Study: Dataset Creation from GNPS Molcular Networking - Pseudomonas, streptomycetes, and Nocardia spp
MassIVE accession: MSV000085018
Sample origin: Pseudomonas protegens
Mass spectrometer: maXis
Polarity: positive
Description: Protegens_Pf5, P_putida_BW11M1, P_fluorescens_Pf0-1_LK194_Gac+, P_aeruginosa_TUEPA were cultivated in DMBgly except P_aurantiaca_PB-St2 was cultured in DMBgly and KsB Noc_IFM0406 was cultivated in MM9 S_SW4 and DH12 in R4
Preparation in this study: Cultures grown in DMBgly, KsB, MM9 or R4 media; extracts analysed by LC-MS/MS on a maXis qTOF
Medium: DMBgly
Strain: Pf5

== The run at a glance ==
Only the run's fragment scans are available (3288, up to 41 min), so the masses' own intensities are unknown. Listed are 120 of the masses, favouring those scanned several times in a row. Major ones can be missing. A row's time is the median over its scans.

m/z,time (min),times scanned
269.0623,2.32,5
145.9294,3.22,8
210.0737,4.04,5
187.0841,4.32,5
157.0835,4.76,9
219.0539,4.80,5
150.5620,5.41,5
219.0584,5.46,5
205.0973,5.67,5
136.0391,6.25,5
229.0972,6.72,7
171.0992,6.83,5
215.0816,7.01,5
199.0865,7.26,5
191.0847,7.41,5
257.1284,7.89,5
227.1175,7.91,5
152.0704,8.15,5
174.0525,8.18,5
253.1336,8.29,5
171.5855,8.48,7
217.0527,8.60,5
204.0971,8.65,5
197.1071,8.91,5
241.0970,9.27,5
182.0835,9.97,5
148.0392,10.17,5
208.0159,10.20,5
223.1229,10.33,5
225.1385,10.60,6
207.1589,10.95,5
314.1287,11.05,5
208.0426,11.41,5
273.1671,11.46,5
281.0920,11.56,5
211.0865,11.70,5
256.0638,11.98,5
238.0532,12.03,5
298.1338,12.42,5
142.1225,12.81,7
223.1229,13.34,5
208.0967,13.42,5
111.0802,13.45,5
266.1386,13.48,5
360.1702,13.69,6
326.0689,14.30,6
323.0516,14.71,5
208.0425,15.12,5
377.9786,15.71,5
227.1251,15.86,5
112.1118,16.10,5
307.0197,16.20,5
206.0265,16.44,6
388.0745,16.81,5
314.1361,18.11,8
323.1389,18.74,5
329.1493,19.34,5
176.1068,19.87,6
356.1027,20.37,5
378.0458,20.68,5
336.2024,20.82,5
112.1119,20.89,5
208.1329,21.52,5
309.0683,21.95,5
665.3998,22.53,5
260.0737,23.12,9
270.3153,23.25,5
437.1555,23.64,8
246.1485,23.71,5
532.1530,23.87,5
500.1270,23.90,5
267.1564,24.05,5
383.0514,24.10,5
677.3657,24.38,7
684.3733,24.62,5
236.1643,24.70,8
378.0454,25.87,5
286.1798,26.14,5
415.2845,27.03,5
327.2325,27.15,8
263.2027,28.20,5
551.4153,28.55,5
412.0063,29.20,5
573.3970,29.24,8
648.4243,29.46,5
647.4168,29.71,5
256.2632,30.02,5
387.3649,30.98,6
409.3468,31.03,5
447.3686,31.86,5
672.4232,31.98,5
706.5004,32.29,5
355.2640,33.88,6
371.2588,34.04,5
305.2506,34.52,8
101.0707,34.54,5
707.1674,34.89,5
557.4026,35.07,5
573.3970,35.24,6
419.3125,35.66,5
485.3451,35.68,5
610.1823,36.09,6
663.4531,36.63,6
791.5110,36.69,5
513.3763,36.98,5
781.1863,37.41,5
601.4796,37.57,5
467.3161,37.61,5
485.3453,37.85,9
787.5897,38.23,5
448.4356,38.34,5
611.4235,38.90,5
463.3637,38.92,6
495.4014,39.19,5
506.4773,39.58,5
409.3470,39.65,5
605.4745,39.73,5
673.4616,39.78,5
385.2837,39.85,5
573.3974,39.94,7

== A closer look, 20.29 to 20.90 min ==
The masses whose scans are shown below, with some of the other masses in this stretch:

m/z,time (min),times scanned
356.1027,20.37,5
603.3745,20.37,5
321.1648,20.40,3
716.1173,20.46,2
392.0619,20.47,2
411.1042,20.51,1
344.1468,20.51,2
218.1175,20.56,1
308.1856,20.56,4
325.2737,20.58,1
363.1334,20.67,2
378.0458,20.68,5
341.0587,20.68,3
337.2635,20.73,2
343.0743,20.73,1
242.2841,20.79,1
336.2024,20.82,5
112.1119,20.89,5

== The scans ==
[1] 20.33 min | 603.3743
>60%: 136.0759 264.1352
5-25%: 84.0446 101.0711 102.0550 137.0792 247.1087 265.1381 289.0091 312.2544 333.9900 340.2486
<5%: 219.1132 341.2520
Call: Tentative composition C32H51N4O7+.
Assigned peaks: 340.2486 C19H34NO4+; 312.2544 C18H34NO3+; 264.1352 C13H18N3O3+; 247.1087 C13H15N2O3+; 219.1132 C12H15N2O2+; 136.0759 C8H10NO+; 102.0550 C4H8NO2+; 101.0711 C4H9N2O+; 84.0446 C4H6NO+

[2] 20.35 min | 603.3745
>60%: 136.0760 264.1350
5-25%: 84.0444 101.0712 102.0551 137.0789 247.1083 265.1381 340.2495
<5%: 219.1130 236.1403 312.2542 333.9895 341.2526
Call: Tentative composition C32H51N4O7+.
Assigned peaks: 340.2495 C19H34NO4+; 264.1350 C13H18N3O3+; 247.1083 C13H15N2O3+; 219.1130 C12H15N2O2+; 136.0760 C8H10NO+; 102.0551 C4H8NO2+; 101.0712 C4H9N2O+; 84.0444 C4H6NO+

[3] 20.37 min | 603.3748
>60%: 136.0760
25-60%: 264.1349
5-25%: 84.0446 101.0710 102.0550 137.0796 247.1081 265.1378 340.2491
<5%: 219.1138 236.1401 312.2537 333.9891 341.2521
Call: Tentative composition C32H51N4O7+.
Assigned peaks: 340.2491 C19H34NO4+; 264.1349 C13H18N3O3+; 247.1081 C13H15N2O3+; 136.0760 C8H10NO+; 102.0550 C4H8NO2+; 101.0710 C4H9N2O+; 84.0446 C4H6NO+

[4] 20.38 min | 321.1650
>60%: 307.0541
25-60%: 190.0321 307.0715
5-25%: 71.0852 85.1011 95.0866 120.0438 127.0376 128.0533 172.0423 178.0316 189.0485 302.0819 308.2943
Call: Fragments with one fitting formula: 85.1011 C6H13+, 71.0852 C5H11+.

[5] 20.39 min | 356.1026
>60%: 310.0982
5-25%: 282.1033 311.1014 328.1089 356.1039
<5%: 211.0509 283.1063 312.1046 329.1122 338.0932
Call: Ion C21H14N3O3+, likely [M+H]+ of C21H13N3O3; structure open.
Assigned peaks: 356.1039 C21H14N3O3+ precursor; 328.1089 C20H14N3O2+ (CO lost); 310.0982 C20H12N3O+ (CH2O2 lost); 282.1033 C19H12N3+ (C2H2O3 lost)
Structure candidates for C21H13N3O3 [M+H]+, most likely first: Pityriacitrin B, O=C(O)c1cc2c([nH]c3ccccc32)c(C(=O)c2c[nH]c3ccccc23)n1 0.43; O=C(O)c1cc2c([nH]c3ccccc32)c(=O)c(-c2c[nH]c3ccccc23)n1 0.10; other 0.47

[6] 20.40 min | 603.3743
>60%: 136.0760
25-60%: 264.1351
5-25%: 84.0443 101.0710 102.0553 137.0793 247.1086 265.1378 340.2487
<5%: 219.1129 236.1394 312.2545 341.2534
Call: Tentative composition C32H51N4O7+.
Assigned peaks: 340.2487 C19H34NO4+; 264.1351 C13H18N3O3+; 247.1086 C13H15N2O3+; 136.0760 C8H10NO+; 102.0553 C4H8NO2+; 101.0710 C4H9N2O+; 84.0443 C4H6NO+

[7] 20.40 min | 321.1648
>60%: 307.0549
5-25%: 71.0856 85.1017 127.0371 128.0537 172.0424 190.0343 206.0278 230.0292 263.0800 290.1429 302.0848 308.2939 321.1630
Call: Fragments with one fitting formula: 85.1017 C6H13+, 71.0856 C5H11+.

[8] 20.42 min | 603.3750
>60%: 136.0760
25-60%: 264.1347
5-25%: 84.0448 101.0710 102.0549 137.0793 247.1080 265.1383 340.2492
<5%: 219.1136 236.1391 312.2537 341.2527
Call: Tentative composition C32H51N4O7+.
Assigned peaks: 340.2492 C19H34NO4+; 264.1347 C13H18N3O3+; 247.1080 C13H15N2O3+; 136.0760 C8H10NO+; 102.0549 C4H8NO2+; 101.0710 C4H9N2O+; 84.0448 C4H6NO+

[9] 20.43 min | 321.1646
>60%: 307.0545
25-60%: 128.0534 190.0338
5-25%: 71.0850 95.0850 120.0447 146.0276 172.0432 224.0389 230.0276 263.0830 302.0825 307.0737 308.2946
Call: Fragments with one fitting formula: 71.0850 C5H11+.

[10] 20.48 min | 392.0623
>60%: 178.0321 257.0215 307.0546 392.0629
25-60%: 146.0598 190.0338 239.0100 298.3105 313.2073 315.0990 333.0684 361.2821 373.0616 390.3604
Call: Ranked ion formulas (unconfirmed): C16H17F2KN3O2S+ 0.49.

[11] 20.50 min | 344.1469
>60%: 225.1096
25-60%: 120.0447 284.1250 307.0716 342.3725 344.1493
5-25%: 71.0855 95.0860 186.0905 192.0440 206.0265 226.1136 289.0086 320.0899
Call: Fragments with one fitting formula: 95.0860 C7H11+, 71.0855 C5H11+.

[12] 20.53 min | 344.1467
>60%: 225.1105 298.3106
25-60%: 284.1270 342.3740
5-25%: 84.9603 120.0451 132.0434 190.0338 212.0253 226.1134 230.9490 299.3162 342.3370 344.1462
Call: Tentative composition C17H23NNaO5+.

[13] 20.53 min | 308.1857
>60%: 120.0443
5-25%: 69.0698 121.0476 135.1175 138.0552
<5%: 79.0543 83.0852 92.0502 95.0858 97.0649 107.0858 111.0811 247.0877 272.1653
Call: Tentative composition C17H26NO4+.
Assigned peaks: 138.0552 C7H8NO2+; 135.1175 C10H15+; 120.0443 C7H6NO+; 107.0858 C8H11+; 69.0698 C5H9+

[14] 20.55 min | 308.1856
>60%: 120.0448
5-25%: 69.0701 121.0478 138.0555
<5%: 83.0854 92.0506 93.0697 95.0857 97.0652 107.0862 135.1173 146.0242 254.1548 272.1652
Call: Tentative composition C17H26NO4+.
Assigned peaks: 138.0555 C7H8NO2+; 135.1173 C10H15+; 120.0448 C7H6NO+; 69.0701 C5H9+

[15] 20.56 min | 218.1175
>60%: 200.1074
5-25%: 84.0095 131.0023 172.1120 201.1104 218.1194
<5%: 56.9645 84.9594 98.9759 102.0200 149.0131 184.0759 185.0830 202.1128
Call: Tentative composition C13H16NO2+. This spectrum alone may not be enough to confirm it.
Assigned peaks: 218.1194 C13H16NO2+ precursor; 200.1074 C13H14NO+ (H2O lost); 172.1120 C12H14N+ (CH2O2 lost)
Structure candidates for C13H15NO2 [M+H]+, most likely first: 4-(1H-indol-3-yl)-3-methylbutanoic acid, CC(CC(=O)O)Cc1c[nH]c2ccccc12 0.11; 1-hydroxy-1-(1H-indol-3-yl)-3-methylbutan-2-one, CC(C)C(=O)C(O)c1c[nH]c2ccccc12 0.08; other 0.81

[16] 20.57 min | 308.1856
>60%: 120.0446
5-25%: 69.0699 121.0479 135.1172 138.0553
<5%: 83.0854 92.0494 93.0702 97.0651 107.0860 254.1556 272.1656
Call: Tentative composition C17H26NO4+.
Assigned peaks: 138.0553 C7H8NO2+; 135.1172 C10H15+; 120.0446 C7H6NO+; 69.0699 C5H9+

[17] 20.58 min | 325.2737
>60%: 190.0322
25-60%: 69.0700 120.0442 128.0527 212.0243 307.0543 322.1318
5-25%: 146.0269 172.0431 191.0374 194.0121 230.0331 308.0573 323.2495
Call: Fragments with one fitting formula: 69.0700 C5H9+.

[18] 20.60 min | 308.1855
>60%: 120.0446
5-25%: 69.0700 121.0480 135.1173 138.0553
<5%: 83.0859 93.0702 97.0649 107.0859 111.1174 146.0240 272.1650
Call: Tentative composition C17H26NO4+.
Assigned peaks: 138.0553 C7H8NO2+; 135.1173 C10H15+; 120.0446 C7H6NO+; 69.0700 C5H9+

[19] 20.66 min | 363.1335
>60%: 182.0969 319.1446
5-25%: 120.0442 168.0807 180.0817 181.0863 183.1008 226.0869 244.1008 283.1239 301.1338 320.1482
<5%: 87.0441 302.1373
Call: Ion C21H19N2O4+, likely [M+H]+ of C21H18N2O4; structure open.
Assigned peaks: 319.1446 C20H19N2O2+ (CO2 lost); 301.1338 C20H17N2O+ (CH2O3 lost); 283.1239 C20H15N2+ (CH4O4 lost); 226.0869 C14H12NO2+; 182.0969 C13H12N+; 180.0817 C13H10N+; 168.0807 C12H10N+; 120.0442 C7H6NO+; 87.0441 C4H7O2+

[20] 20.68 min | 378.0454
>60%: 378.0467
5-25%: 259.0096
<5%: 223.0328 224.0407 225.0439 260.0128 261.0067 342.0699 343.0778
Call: Ion C20H13ClN3OS+, likely [M+H]+ of C20H12ClN3OS; structure open.
Assigned peaks: 378.0467 C20H13ClN3OS+ precursor; 343.0778 C20H13N3OS+•; 342.0699 C20H12N3OS+ (HCl lost); 259.0096 C13H8ClN2S+; 224.0407 C13H8N2S+•; 223.0328 C13H7N2S+
Structure candidates for C20H12ClN3OS [M+H]+, most likely first: Pyonitrin B, Oc1ccccc1-c1nc(-c2nc3ccccc3c3c(Cl)c[nH]c23)cs1 0.46; Pyonitrin A, Oc1ccccc1-c1nc(-c2nc3c(Cl)cccc3c3cc[nH]c23)cs1 0.27; other 0.27

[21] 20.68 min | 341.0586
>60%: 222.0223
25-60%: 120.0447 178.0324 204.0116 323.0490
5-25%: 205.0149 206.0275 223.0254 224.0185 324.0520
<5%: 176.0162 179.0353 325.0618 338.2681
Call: Ion C17H13N2O4S+, likely [M+H]+ of C17H12N2O4S; structure open.
Assigned peaks: 323.0490 C17H11N2O3S+ (H2O lost); 222.0223 C10H8NO3S+; 206.0275 C10H8NO2S+; 204.0116 C10H6NO2S+; 178.0324 C9H8NOS+; 176.0162 C9H6NOS+; 120.0447 C7H6NO+

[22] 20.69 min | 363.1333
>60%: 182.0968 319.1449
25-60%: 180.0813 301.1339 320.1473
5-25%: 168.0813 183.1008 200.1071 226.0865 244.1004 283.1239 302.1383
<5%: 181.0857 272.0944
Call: Ion C21H19N2O4+, likely [M+H]+ of C21H18N2O4; structure open.
Assigned peaks: 319.1449 C20H19N2O2+ (CO2 lost); 301.1339 C20H17N2O+ (CH2O3 lost); 283.1239 C20H15N2+ (CH4O4 lost); 226.0865 C14H12NO2+; 200.1071 C13H14NO+; 182.0968 C13H12N+; 180.0813 C13H10N+; 168.0813 C12H10N+

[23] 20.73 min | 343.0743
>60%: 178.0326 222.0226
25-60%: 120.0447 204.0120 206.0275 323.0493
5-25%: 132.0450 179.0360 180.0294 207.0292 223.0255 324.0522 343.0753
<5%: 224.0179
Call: Ion C17H15N2O4S+, likely [M+H]+ of C17H14N2O4S; structure open.
Assigned peaks: 343.0753 C17H15N2O4S+ precursor; 222.0226 C10H8NO3S+; 206.0275 C10H8NO2S+; 204.0120 C10H6NO2S+; 180.0294 C8H6NO4+; 178.0326 C9H8NOS+; 132.0450 C8H6NO+; 120.0447 C7H6NO+

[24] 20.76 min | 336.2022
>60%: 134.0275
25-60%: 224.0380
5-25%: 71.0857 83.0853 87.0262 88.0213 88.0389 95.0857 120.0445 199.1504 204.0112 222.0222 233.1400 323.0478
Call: Fragments with one fitting formula: 95.0857 C7H11+, 88.0389 C3H6NO2+, 83.0853 C6H11+, 71.0857 C5H11+.

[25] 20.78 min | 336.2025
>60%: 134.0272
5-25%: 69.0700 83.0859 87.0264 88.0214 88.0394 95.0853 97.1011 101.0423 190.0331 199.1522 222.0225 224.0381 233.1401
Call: Fragments with one fitting formula: 97.1011 C7H13+, 95.0853 C7H11+, 88.0394 C3H6NO2+, 83.0859 C6H11+, 69.0700 C5H9+.

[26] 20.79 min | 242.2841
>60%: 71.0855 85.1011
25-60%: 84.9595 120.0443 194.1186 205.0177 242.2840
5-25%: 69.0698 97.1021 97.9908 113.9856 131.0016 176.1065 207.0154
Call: The ion is C16H36N+. Much of the strong signal is not assigned to this ion.

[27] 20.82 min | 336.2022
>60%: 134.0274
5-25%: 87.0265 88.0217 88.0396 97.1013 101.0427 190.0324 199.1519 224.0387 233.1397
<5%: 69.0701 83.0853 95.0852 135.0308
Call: Fragments with one fitting formula: 97.1013 C7H13+, 88.0396 C3H6NO2+.

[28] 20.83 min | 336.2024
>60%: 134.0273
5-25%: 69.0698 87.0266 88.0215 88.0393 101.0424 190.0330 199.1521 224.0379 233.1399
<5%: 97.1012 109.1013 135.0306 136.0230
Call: Fragments with one fitting formula: 88.0393 C3H6NO2+, 69.0698 C5H9+. Ranked ion formulas (unconfirmed): C16H34NO2S2+ 0.12.

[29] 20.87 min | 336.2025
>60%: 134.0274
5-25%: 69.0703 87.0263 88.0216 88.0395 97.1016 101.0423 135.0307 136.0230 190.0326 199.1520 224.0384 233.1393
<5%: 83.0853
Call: Fragments with one fitting formula: 97.1016 C7H13+, 88.0395 C3H6NO2+, 69.0703 C5H9+.

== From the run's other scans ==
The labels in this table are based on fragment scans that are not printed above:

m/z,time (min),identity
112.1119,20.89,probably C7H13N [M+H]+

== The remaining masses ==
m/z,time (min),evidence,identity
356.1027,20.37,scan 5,probably C21H13N3O3 [M+H]+
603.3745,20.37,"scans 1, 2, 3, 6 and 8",tentatively C32H51N4O7+
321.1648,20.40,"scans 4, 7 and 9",unlabelled
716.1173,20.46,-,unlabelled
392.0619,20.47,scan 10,unlabelled
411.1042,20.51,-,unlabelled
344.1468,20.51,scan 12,tentatively C17H23NNaO5+
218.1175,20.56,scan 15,tentatively C13H16NO2+
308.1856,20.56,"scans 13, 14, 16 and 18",tentatively C17H26NO4+
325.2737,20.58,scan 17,unlabelled
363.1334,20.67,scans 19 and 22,probably C21H18N2O4 [M+H]+
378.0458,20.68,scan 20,probably C20H12ClN3OS [M+H]+
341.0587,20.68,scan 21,probably C17H12N2O4S [M+H]+
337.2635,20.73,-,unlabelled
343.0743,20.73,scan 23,probably C17H14N2O4S [M+H]+
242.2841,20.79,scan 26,probably C16H36N+ (the spectrum may be mixed)
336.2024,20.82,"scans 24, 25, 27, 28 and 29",unlabelled